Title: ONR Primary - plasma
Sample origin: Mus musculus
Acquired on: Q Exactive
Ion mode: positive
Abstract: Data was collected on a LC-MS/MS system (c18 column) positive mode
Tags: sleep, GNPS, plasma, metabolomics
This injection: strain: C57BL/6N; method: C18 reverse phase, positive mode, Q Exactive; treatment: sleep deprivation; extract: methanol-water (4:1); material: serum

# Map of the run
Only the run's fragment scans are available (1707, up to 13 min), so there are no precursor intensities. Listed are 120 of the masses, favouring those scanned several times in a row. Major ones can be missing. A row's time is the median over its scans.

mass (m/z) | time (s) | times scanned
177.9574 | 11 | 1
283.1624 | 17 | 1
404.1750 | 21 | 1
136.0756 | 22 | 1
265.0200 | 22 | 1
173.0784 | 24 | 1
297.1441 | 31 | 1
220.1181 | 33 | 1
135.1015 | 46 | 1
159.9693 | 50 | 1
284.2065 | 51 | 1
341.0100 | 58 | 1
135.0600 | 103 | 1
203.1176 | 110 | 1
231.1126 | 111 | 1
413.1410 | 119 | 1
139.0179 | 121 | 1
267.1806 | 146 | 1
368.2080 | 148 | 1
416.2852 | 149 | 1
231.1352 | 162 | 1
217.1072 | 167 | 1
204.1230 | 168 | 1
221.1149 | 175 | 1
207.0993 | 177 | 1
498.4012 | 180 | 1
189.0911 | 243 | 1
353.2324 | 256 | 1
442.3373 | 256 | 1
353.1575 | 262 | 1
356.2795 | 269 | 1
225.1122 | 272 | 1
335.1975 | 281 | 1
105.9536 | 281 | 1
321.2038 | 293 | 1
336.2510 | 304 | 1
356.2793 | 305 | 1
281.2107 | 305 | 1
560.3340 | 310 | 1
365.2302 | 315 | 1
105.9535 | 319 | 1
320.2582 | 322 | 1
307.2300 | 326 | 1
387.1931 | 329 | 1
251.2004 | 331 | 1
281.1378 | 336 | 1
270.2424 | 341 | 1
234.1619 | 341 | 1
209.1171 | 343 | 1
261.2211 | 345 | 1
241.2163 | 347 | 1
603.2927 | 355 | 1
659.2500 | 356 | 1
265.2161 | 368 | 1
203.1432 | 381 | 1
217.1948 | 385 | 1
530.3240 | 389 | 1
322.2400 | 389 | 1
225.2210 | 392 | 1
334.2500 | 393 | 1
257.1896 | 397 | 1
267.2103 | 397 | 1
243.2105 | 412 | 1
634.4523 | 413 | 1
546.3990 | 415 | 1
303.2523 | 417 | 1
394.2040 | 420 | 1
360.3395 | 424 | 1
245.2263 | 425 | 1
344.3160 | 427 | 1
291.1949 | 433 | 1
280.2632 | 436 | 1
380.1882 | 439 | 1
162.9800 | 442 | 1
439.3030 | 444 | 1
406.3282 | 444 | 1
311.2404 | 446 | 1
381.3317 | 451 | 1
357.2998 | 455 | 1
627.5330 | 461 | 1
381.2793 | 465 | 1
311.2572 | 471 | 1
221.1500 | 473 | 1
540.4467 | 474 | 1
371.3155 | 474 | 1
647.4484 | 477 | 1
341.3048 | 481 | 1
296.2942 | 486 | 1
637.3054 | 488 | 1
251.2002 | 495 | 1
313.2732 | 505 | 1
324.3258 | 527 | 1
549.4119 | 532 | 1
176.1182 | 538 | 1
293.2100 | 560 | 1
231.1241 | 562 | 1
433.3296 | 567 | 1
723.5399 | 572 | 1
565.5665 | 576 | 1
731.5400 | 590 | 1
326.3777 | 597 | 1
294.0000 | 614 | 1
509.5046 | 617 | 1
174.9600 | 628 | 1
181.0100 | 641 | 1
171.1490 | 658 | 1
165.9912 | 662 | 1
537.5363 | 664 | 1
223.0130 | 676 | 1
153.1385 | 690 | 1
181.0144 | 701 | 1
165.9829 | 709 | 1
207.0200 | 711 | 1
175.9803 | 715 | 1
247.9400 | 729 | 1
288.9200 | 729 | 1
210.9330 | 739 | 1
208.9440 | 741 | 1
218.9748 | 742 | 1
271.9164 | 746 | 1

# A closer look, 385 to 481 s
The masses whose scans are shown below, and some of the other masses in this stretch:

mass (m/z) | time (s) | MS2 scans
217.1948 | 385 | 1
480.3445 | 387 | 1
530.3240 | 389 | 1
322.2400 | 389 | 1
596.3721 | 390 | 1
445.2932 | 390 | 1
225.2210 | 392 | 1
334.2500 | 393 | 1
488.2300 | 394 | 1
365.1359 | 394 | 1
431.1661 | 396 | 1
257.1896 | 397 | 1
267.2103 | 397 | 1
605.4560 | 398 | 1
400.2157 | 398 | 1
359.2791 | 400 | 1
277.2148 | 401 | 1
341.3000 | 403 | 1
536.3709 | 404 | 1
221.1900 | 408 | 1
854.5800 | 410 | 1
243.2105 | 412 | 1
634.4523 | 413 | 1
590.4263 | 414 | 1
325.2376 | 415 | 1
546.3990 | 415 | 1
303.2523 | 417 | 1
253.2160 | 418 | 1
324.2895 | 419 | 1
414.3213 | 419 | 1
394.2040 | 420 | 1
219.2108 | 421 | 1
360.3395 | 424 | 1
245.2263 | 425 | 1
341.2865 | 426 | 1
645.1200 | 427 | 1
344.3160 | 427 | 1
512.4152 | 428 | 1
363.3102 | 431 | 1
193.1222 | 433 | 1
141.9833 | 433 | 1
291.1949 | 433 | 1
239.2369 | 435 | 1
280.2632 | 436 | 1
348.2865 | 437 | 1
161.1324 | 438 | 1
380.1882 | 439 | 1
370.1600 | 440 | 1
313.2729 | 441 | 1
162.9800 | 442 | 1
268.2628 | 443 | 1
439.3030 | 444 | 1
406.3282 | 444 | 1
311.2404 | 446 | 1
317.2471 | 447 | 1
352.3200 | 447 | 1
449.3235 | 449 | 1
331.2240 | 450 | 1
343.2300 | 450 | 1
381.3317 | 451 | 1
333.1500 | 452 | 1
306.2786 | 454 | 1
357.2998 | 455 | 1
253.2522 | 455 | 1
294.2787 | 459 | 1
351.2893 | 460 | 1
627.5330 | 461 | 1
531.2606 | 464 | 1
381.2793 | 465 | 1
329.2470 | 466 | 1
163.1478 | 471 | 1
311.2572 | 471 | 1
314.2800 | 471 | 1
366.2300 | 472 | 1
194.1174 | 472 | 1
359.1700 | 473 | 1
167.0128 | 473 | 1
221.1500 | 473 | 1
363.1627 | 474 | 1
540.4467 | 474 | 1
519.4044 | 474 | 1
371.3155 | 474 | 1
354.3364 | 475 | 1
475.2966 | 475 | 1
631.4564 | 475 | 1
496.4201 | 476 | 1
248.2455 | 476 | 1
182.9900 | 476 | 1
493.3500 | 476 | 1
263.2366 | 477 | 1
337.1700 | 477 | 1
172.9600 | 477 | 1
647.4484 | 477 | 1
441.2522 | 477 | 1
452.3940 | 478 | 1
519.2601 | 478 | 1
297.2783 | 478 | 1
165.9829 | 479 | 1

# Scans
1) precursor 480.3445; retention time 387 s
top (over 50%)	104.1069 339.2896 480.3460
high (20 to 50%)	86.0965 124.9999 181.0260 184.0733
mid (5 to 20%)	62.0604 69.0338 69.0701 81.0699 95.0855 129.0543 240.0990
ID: Likely formula C24H50NO6P ([M+H]+, ion C24H51NO6P+). Class: Glycerophospholipids.
Assigned peaks:
- 62.0604 C2H8NO+
- 69.0338 C4H5O+
- 69.0701 C5H9+
- 81.0699 C6H9+
- 86.0965 C5H12N+
- 95.0855 C7H11+
- 104.1069 C5H14NO+
- 124.9999 C2H6O4P+
- 129.0543 C6H9O3+
- 181.0260 C5H10O5P+
- 184.0733 C5H15NO4P+
- 240.0990 C8H19NO5P+
- 339.2896 C21H39O3+
- 480.3460 C24H51NO6P+ precursor

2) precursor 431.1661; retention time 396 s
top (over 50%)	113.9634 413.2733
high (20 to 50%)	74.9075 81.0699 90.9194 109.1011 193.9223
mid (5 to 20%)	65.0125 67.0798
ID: Fragments with one fitting formula: 109.1011 C8H13+, 81.0699 C6H9+.

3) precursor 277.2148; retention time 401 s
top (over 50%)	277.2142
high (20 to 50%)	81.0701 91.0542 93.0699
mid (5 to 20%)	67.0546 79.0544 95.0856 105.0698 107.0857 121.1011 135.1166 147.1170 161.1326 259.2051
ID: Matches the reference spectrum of FA 18:4: C18H28O2, ion [M+H]+. (fatty acid).
Assigned peaks:
- 67.0546 C5H7+
- 79.0544 C6H7+ loss of C12H22O2
- 81.0701 C6H9+ loss of C12H20O2
- 91.0542 C7H7+ loss of C11H22O2
- 93.0699 C7H9+ loss of C11H20O2
- 95.0856 C7H11+ loss of C11H18O2
- 105.0698 C8H9+ loss of C10H20O2
- 107.0857 C8H11+ loss of C10H18O2
- 121.1011 C9H13+ loss of C9H16O2
- 135.1166 C10H15+ loss of C8H14O2
- 147.1170 C11H15+ loss of C7H14O2
- 161.1326 C12H17+ loss of C6H12O2
- 259.2051 C18H27O+ loss of H2O
- 277.2142 C18H29O2+ precursor

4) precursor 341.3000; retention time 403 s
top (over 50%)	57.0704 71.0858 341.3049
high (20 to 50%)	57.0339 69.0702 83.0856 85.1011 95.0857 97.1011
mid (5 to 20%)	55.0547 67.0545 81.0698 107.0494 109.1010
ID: Fragments with one fitting formula: 109.1010 C8H13+, 107.0494 C7H7O+, 97.1011 C7H13+, 95.0857 C7H11+, 85.1011 C6H13+, 83.0856 C6H11+, 81.0698 C6H9+, 71.0858 C5H11+, 69.0702 C5H9+, 67.0545 C5H7+, 57.0704 C4H9+, 57.0339 C3H5O+, 55.0547 C4H7+.

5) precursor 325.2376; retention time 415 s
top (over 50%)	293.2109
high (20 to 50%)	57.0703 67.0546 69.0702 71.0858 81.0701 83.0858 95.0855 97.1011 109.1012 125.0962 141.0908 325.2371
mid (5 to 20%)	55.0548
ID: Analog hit: MG 16:1 | [M+H-H2O]+ | delta +13.9793 | +O -H2. That gives C19H33O4+. The link is tentative.
Assigned peaks:
- 55.0548 C4H7+
- 57.0703 C4H9+
- 67.0546 C5H7+
- 69.0702 C5H9+
- 71.0858 C5H11+
- 81.0701 C6H9+
- 83.0858 C6H11+
- 95.0855 C7H11+
- 97.1011 C7H13+
- 109.1012 C8H13+
- 125.0962 C8H13O+
- 293.2109 C18H29O3+ loss of CH4O
- 325.2371 C19H33O4+ precursor

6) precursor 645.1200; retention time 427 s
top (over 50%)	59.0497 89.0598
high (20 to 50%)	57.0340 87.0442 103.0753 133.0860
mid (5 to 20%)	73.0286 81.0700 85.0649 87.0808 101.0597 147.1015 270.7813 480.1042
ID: Fragments with one fitting formula: 147.1015 C7H15O3+, 133.0860 C6H13O3+, 103.0753 C5H11O2+, 101.0597 C5H9O2+, 89.0598 C4H9O2+, 87.0808 C5H11O+, 87.0442 C4H7O2+, 85.0649 C5H9O+, 81.0700 C6H9+, 73.0286 C3H5O2+, 59.0497 C3H7O+, 57.0340 C3H5O+. Often a marker: 133.0860 (polyethylene glycol unit), 89.0598 (polyethylene glycol unit); isomers are possible. Ranked ion formulas (unconfirmed): C20H31N4O16P2+ 0.34.

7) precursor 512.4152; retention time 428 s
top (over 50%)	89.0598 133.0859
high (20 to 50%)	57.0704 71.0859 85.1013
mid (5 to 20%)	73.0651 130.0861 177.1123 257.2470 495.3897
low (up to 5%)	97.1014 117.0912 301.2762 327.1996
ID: Ion formula C26H58NO8+; adduct and structure open. Class: Organooxygen compounds.
Assigned peaks:
- 57.0704 C4H9+
- 71.0859 C5H11+
- 73.0651 C4H9O+
- 85.1013 C6H13+
- 89.0598 C4H9O2+
- 97.1014 C7H13+
- 133.0859 C6H13O3+
- 177.1123 C8H17O4+
- 257.2470 C16H33O2+
- 495.3897 C26H55O8+ loss of NH3

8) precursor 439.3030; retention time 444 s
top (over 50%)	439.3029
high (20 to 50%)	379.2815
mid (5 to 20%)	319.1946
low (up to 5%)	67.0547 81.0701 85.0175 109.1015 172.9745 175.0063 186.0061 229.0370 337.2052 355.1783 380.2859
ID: Likely formula C23H44O6 ([M+Na]+, ion C23H44NaO6+).
Assigned peaks:
- 67.0547 C5H7+
- 81.0701 C6H9+
- 109.1015 C8H13+
- 379.2815 C21H40NaO4+ loss of C2H4O2
- 439.3029 C23H44NaO6+ precursor
Structure candidates for C23H44O6 [M+Na]+, most likely first:
- 9% 2-O-[(3r)-3-(acetyloxy)octadecanoyl]-glycerol, CCCCCCCCCCCCCCCC(CC(=O)OC(CO)CO)OC(C)=O
- 7% CC(=O)OC(CCCCCCCCCCCCC(C)C)CC(=O)OC(CO)CO
- 4% 2,3-dihydroxypropyl 12-acetyloxyoctadecanoate, CCCCCCC(CCCCCCCCCCC(=O)OCC(O)CO)OC(C)=O
- 80% other

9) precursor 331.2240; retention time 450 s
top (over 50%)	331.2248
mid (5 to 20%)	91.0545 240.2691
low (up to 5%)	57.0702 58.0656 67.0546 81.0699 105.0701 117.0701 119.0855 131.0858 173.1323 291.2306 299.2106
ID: Ion formula C19H32NaO3+; adduct and structure open. This ion alone may not settle the call.
Assigned peaks:
- 57.0702 C4H9+
- 67.0546 C5H7+
- 81.0699 C6H9+
- 91.0545 C7H7+
- 105.0701 C8H9+
- 117.0701 C9H9+
- 119.0855 C9H11+
- 131.0858 C10H11+
- 173.1323 C13H17+
- 331.2248 C19H32NaO3+ precursor

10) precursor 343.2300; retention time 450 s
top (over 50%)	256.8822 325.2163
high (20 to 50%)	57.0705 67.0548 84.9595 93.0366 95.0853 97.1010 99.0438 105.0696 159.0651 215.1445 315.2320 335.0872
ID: Fragments with one fitting formula: 105.0696 C8H9+, 99.0438 C5H7O2+, 97.1010 C7H13+, 95.0853 C7H11+, 67.0548 C5H7+, 57.0705 C4H9+.

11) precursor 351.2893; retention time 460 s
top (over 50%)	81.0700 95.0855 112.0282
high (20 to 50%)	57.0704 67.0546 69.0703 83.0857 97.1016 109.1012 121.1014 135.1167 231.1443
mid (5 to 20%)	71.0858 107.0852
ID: Ion formula C22H39O3+; adduct and structure open.
Assigned peaks:
- 57.0704 C4H9+
- 67.0546 C5H7+
- 69.0703 C5H9+
- 71.0858 C5H11+
- 81.0700 C6H9+
- 83.0857 C6H11+
- 95.0855 C7H11+
- 97.1016 C7H13+
- 107.0852 C8H11+
- 109.1012 C8H13+
- 121.1014 C9H13+
- 135.1167 C10H15+

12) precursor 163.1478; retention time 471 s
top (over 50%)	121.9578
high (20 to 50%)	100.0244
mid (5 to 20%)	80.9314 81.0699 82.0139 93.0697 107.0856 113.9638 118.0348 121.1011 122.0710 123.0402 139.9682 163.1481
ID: Ion formula C12H19+; adduct and structure open. This scan alone may not settle the call. Much of the strong signal is not assigned to this ion.

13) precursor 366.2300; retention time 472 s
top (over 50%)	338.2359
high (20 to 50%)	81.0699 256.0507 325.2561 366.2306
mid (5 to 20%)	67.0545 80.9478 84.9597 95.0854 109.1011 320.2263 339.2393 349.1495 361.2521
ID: Losses from the precursor: CO to 338.2359. Fragments with one fitting formula: 109.1011 C8H13+, 95.0854 C7H11+, 81.0699 C6H9+, 67.0545 C5H7+. Ranked ion formulas (unconfirmed): C17H36NO5S+ 0.17.

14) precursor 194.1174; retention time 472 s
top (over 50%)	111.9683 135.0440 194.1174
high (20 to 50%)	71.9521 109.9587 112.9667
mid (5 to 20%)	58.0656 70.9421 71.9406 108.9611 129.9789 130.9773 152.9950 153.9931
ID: Ion formula C11H16NO2+; adduct and structure open. This scan alone may not settle the call. Much of the strong signal is not assigned to this ion.

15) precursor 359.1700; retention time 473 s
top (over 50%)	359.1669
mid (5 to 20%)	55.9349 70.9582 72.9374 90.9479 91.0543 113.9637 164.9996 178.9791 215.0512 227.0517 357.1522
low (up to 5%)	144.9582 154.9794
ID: Reads as iron adduct ion (FeC17H35O2S+).

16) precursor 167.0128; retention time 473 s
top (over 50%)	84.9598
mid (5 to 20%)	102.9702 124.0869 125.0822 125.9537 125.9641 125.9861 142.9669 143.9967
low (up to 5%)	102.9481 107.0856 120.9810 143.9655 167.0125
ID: Reads as inorganic or metal-containing ion.

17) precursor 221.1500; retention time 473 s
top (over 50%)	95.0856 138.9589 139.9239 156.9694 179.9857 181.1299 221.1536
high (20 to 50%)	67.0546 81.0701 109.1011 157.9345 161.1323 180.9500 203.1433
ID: Fragments with one fitting formula: 109.1011 C8H13+, 95.0856 C7H11+, 81.0701 C6H9+, 67.0546 C5H7+.

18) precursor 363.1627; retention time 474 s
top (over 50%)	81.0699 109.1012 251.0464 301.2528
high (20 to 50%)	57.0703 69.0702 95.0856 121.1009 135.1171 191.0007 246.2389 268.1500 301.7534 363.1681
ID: Fragments with one fitting formula: 135.1171 C10H15+, 121.1009 C9H13+, 109.1012 C8H13+, 95.0856 C7H11+, 81.0699 C6H9+, 69.0702 C5H9+, 57.0703 C4H9+.

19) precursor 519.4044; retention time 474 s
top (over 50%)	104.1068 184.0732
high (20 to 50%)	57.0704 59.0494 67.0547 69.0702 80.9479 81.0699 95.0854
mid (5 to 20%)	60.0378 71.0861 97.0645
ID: Fragments with one fitting formula: 104.1068 C5H14NO+, 95.0854 C7H11+, 81.0699 C6H9+, 71.0861 C5H11+, 69.0702 C5H9+, 67.0547 C5H7+, 59.0494 C3H7O+, 57.0704 C4H9+. Often a marker: 104.1068 (choline); isomers are possible.

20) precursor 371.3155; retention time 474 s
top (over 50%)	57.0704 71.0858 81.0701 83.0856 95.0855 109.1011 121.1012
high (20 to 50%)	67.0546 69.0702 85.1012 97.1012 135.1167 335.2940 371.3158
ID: Likely Docosanedioate, O=C(O)CCCCCCCCCCCCCCCCCCCCC(=O)O or a close isomer (C22H42O4, [M+H]+). Class: Fatty Acyls.
Assigned peaks:
- 57.0704 C4H9+
- 67.0546 C5H7+
- 69.0702 C5H9+
- 71.0858 C5H11+
- 81.0701 C6H9+
- 83.0856 C6H11+
- 85.1012 C6H13+
- 95.0855 C7H11+
- 97.1012 C7H13+
- 109.1011 C8H13+
- 121.1012 C9H13+
- 135.1167 C10H15+
- 335.2940 C22H39O2+ loss of 2 H2O
- 371.3158 C22H43O4+ precursor

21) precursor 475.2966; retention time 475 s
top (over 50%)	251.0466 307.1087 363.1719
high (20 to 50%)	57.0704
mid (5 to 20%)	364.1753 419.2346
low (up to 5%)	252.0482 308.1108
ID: Likely formula C28H43O4P ([M+H]+, ion C28H44O4P+). Class: Organic phosphoric acids and derivatives.
Assigned peaks:
- 57.0704 C4H9+
- 251.0466 C12H12O4P+
- 307.1087 C16H20O4P+ loss of C12H24
- 363.1719 C20H28O4P+ loss of C8H16
- 419.2346 C24H36O4P+ loss of C4H8

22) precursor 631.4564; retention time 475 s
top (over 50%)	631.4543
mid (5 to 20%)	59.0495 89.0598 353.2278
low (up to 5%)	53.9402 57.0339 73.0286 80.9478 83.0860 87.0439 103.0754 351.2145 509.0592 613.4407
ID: Ion formula probably C38H63O7+.

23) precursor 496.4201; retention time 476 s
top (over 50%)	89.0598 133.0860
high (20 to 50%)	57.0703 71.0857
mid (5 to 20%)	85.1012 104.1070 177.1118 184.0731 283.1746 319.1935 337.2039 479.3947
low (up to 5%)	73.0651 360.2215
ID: Tentatively 3,6,9,12,15,18-Hexaoxadotriacontan-1-ol, CCCCCCCCCCCCCCOCCOCCOCCOCCOCCOCCO or a related isomer (C26H54O7, [M+NH4]+). Class: Organooxygen compounds.
Assigned peaks:
- 57.0703 C4H9+
- 71.0857 C5H11+
- 73.0651 C4H9O+
- 85.1012 C6H13+
- 283.1746 C12H27O7+
- 479.3947 C26H55O7+ loss of NH3

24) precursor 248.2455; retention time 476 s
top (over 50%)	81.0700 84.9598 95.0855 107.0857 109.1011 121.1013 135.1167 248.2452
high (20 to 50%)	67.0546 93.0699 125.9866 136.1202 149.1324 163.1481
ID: Ion formula probably C18H31+. The selected precursor is its M+1 isotope peak.

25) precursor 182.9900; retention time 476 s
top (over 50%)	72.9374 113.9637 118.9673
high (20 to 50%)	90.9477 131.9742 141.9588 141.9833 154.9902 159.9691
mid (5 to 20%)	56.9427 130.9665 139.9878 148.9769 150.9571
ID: Reads as inorganic or metal-containing ion.

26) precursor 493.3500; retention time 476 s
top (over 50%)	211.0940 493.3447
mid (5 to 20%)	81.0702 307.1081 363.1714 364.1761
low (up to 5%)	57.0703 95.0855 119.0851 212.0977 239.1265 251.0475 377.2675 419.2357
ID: Fragments with one fitting formula: 119.0851 C9H11+, 95.0855 C7H11+, 81.0702 C6H9+, 57.0703 C4H9+.

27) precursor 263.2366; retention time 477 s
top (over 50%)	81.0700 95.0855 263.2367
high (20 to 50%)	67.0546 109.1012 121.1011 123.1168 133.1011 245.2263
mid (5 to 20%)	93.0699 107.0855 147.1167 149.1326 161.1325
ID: Ion formula C18H31O+; adduct and structure open. Class: Fatty Acyls.
Assigned peaks:
- 67.0546 C5H7+ loss of C13H24O
- 81.0700 C6H9+ loss of C12H22O
- 93.0699 C7H9+ loss of C11H22O
- 95.0855 C7H11+ loss of C11H20O
- 107.0855 C8H11+ loss of C10H20O
- 109.1012 C8H13+ loss of C10H18O
- 121.1011 C9H13+ loss of C9H18O
- 123.1168 C9H15+ loss of C9H16O
- 133.1011 C10H13+ loss of C8H18O
- 147.1167 C11H15+ loss of C7H16O
- 149.1326 C11H17+ loss of C7H14O
- 161.1325 C12H17+ loss of C6H14O
- 245.2263 C18H29+ loss of H2O
- 263.2367 C18H31O+ precursor

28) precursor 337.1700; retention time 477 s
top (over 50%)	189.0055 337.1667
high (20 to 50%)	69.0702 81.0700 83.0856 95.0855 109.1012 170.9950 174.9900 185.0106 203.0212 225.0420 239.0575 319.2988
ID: Fragments with one fitting formula: 109.1012 C8H13+, 95.0855 C7H11+, 83.0856 C6H11+, 81.0700 C6H9+, 69.0702 C5H9+.

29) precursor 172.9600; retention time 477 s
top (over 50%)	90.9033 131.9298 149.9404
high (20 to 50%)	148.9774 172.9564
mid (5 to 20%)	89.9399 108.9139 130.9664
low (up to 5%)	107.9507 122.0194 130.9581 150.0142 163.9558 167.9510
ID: Reads as inorganic or metal-containing ion.

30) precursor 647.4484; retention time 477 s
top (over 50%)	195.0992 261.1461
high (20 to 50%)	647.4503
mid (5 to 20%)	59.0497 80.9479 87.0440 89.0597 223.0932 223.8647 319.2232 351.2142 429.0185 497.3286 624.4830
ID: Ion formula probably C36H64NaO8+.
Assigned peaks:
- 59.0497 C3H7O+
- 87.0440 C4H7O2+
- 195.0992 C9H16NaO3+
- 223.0932 C10H16NaO4+
- 261.1461 C14H22NaO3+
- 319.2232 C18H32NaO3+
- 351.2142 C18H32NaO5+
- 647.4503 C36H64NaO8+ precursor

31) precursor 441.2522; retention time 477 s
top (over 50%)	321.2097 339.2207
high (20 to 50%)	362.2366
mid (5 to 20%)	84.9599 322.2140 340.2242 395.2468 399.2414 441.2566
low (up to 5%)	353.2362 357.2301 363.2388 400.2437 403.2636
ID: Losses from the precursor: CH2O2 to 395.2468. Ranked ion formulas (unconfirmed): C21H37N4O4S+ 0.20.

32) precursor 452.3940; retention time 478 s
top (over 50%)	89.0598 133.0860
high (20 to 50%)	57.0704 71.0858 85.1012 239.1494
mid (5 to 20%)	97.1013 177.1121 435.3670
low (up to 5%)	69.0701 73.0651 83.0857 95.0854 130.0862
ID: Tentatively CCCCCCCCCCCCCCOCCOCCOCCOCCOCCO or a related isomer (C24H50O6, [M+NH4]+). Class: Organooxygen compounds.
Assigned peaks:
- 57.0704 C4H9+
- 71.0858 C5H11+
- 85.1012 C6H13+
- 97.1013 C7H13+
- 239.1494 C10H23O6+
- 435.3670 C24H51O6+ loss of NH3

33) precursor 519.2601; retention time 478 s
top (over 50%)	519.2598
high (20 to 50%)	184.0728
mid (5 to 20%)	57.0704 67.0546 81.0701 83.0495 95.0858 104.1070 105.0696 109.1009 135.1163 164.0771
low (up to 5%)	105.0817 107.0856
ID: Elutes with scan 21, and together they fit one molecule, C28H43O4P, as [M+H]+ there and [M+2Na-H]+ here. Without that clue: Fragments with one fitting formula: 135.1163 C10H15+, 109.1009 C8H13+, 107.0856 C8H11+, 105.0696 C8H9+, 104.1070 C5H14NO+, 95.0858 C7H11+, 83.0495 C5H7O+, 81.0701 C6H9+, 67.0546 C5H7+, 57.0704 C4H9+. Often a marker: 104.1070 (choline); isomers are possible. Ranked ion formulas (unconfirmed): C29H35N4O5+ 0.08.

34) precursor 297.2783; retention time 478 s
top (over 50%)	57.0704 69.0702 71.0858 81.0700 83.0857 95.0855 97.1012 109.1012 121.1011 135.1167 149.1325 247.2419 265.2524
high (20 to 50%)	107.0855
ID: Tentatively the lipid FA 18:1 methyl ester (C19H36O2, [M+H]+).
Assigned peaks:
- 57.0704 C4H9+
- 69.0702 C5H9+
- 71.0858 C5H11+
- 81.0700 C6H9+
- 83.0857 C6H11+
- 95.0855 C7H11+
- 97.1012 C7H13+
- 107.0855 C8H11+
- 109.1012 C8H13+ loss of C11H24O2
- 121.1011 C9H13+
- 135.1167 C10H15+
- 149.1325 C11H17+
- 247.2419 C18H31+
- 265.2524 C18H33O+ loss of CH4O

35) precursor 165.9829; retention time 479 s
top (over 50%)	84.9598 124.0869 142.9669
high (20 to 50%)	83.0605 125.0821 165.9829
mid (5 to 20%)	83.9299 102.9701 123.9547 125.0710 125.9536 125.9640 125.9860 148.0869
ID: Unassigned.

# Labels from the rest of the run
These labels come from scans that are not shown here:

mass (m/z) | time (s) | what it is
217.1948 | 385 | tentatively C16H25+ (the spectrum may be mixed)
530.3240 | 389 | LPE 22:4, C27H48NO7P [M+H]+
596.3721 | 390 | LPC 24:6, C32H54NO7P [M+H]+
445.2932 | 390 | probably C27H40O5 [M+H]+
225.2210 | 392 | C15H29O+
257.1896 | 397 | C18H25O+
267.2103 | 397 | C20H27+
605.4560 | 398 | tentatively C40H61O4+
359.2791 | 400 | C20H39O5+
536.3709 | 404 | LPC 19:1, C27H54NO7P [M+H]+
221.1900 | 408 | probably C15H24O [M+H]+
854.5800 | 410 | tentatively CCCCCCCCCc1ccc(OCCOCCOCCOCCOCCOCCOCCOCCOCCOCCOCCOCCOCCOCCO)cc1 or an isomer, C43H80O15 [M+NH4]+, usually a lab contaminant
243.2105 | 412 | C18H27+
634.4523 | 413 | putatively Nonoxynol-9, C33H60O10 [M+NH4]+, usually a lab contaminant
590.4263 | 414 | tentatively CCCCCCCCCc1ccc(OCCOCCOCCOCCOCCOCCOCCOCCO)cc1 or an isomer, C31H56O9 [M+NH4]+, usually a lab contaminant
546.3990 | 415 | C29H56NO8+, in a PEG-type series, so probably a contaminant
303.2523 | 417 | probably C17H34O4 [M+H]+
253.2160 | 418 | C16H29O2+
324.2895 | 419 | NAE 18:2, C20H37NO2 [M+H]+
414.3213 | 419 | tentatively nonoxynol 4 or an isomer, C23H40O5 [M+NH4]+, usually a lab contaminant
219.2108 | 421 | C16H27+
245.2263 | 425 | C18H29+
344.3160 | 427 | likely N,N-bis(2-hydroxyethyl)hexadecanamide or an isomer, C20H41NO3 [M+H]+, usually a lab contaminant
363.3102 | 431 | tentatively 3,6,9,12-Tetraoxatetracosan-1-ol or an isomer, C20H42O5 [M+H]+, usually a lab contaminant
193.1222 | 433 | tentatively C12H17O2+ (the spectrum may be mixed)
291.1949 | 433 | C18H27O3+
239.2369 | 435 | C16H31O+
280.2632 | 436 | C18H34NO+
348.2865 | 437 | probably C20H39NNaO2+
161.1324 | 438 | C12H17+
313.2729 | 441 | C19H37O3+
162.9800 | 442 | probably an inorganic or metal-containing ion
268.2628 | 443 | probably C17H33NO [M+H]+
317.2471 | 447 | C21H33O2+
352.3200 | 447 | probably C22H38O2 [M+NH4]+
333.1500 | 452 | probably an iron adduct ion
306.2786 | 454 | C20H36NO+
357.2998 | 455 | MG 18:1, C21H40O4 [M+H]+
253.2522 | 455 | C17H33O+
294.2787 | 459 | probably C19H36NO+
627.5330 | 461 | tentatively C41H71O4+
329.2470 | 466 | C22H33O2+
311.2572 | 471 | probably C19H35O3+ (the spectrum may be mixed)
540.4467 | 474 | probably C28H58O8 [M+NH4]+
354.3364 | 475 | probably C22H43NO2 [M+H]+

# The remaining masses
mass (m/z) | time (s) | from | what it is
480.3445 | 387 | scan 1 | probably C24H50NO6P [M+H]+
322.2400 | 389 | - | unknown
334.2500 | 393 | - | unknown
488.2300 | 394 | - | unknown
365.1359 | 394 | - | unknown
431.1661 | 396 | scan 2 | unknown
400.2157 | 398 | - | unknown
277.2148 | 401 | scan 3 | putatively FA 18:4, C18H28O2 [M+H]+
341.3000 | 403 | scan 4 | unknown
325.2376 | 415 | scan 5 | C19H33O4+
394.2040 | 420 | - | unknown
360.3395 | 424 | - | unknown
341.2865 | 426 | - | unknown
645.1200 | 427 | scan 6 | unknown
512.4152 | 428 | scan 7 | C26H58NO8+
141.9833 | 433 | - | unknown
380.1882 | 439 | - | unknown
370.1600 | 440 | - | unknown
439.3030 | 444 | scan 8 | probably C23H44O6 [M+Na]+
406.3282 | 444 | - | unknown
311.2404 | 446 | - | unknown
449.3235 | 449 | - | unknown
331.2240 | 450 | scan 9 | probably C19H32NaO3+
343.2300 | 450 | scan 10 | unknown
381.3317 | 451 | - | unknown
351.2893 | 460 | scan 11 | C22H39O3+
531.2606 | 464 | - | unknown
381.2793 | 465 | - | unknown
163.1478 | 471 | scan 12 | probably C12H19+ (the spectrum may be mixed)
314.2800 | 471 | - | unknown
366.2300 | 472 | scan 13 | unknown
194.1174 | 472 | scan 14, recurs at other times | probably C11H16NO2+ (the spectrum may be mixed) (perhaps background, or a peak's tail)
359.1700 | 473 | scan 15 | probably an iron adduct ion
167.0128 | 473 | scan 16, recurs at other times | probably an inorganic or metal-containing ion (perhaps background, or a peak's tail)
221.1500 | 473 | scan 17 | unknown
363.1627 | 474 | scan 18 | unknown
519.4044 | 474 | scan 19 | unknown
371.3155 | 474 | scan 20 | likely Docosanedioate or an isomer, C22H42O4 [M+H]+
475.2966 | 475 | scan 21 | probably C28H43O4P [M+H]+
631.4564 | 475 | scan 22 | tentatively C38H63O7+
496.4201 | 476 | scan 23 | tentatively 3,6,9,12,15,18-Hexaoxadotriacontan-1-ol or an isomer, C26H54O7 [M+NH4]+, usually a lab contaminant
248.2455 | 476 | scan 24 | perhaps an isotope peak of C18H31+
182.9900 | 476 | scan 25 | probably an inorganic or metal-containing ion
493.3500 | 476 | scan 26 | unknown
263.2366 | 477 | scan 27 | C18H31O+
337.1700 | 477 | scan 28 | unknown
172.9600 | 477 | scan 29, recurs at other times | probably an inorganic or metal-containing ion (perhaps background, or a peak's tail)
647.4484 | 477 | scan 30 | tentatively C36H64NaO8+
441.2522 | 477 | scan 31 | unknown
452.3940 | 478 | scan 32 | tentatively CCCCCCCCCCCCCCOCCOCCOCCOCCOCCO or an isomer, C24H50O6 [M+NH4]+, usually a lab contaminant
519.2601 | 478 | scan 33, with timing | probably [M+2Na-H]+ of the molecule that gives 475.2966 (C28H43O4P)
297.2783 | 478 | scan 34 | tentatively FA 18:1 methyl ester, C19H36O2 [M+H]+
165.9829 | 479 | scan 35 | unknown

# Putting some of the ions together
- At 475 s, 2 masses probably come from one molecule, C28H43O4P: 475.2966 [M+H]+ and 519.2601 [M+2Na-H]+.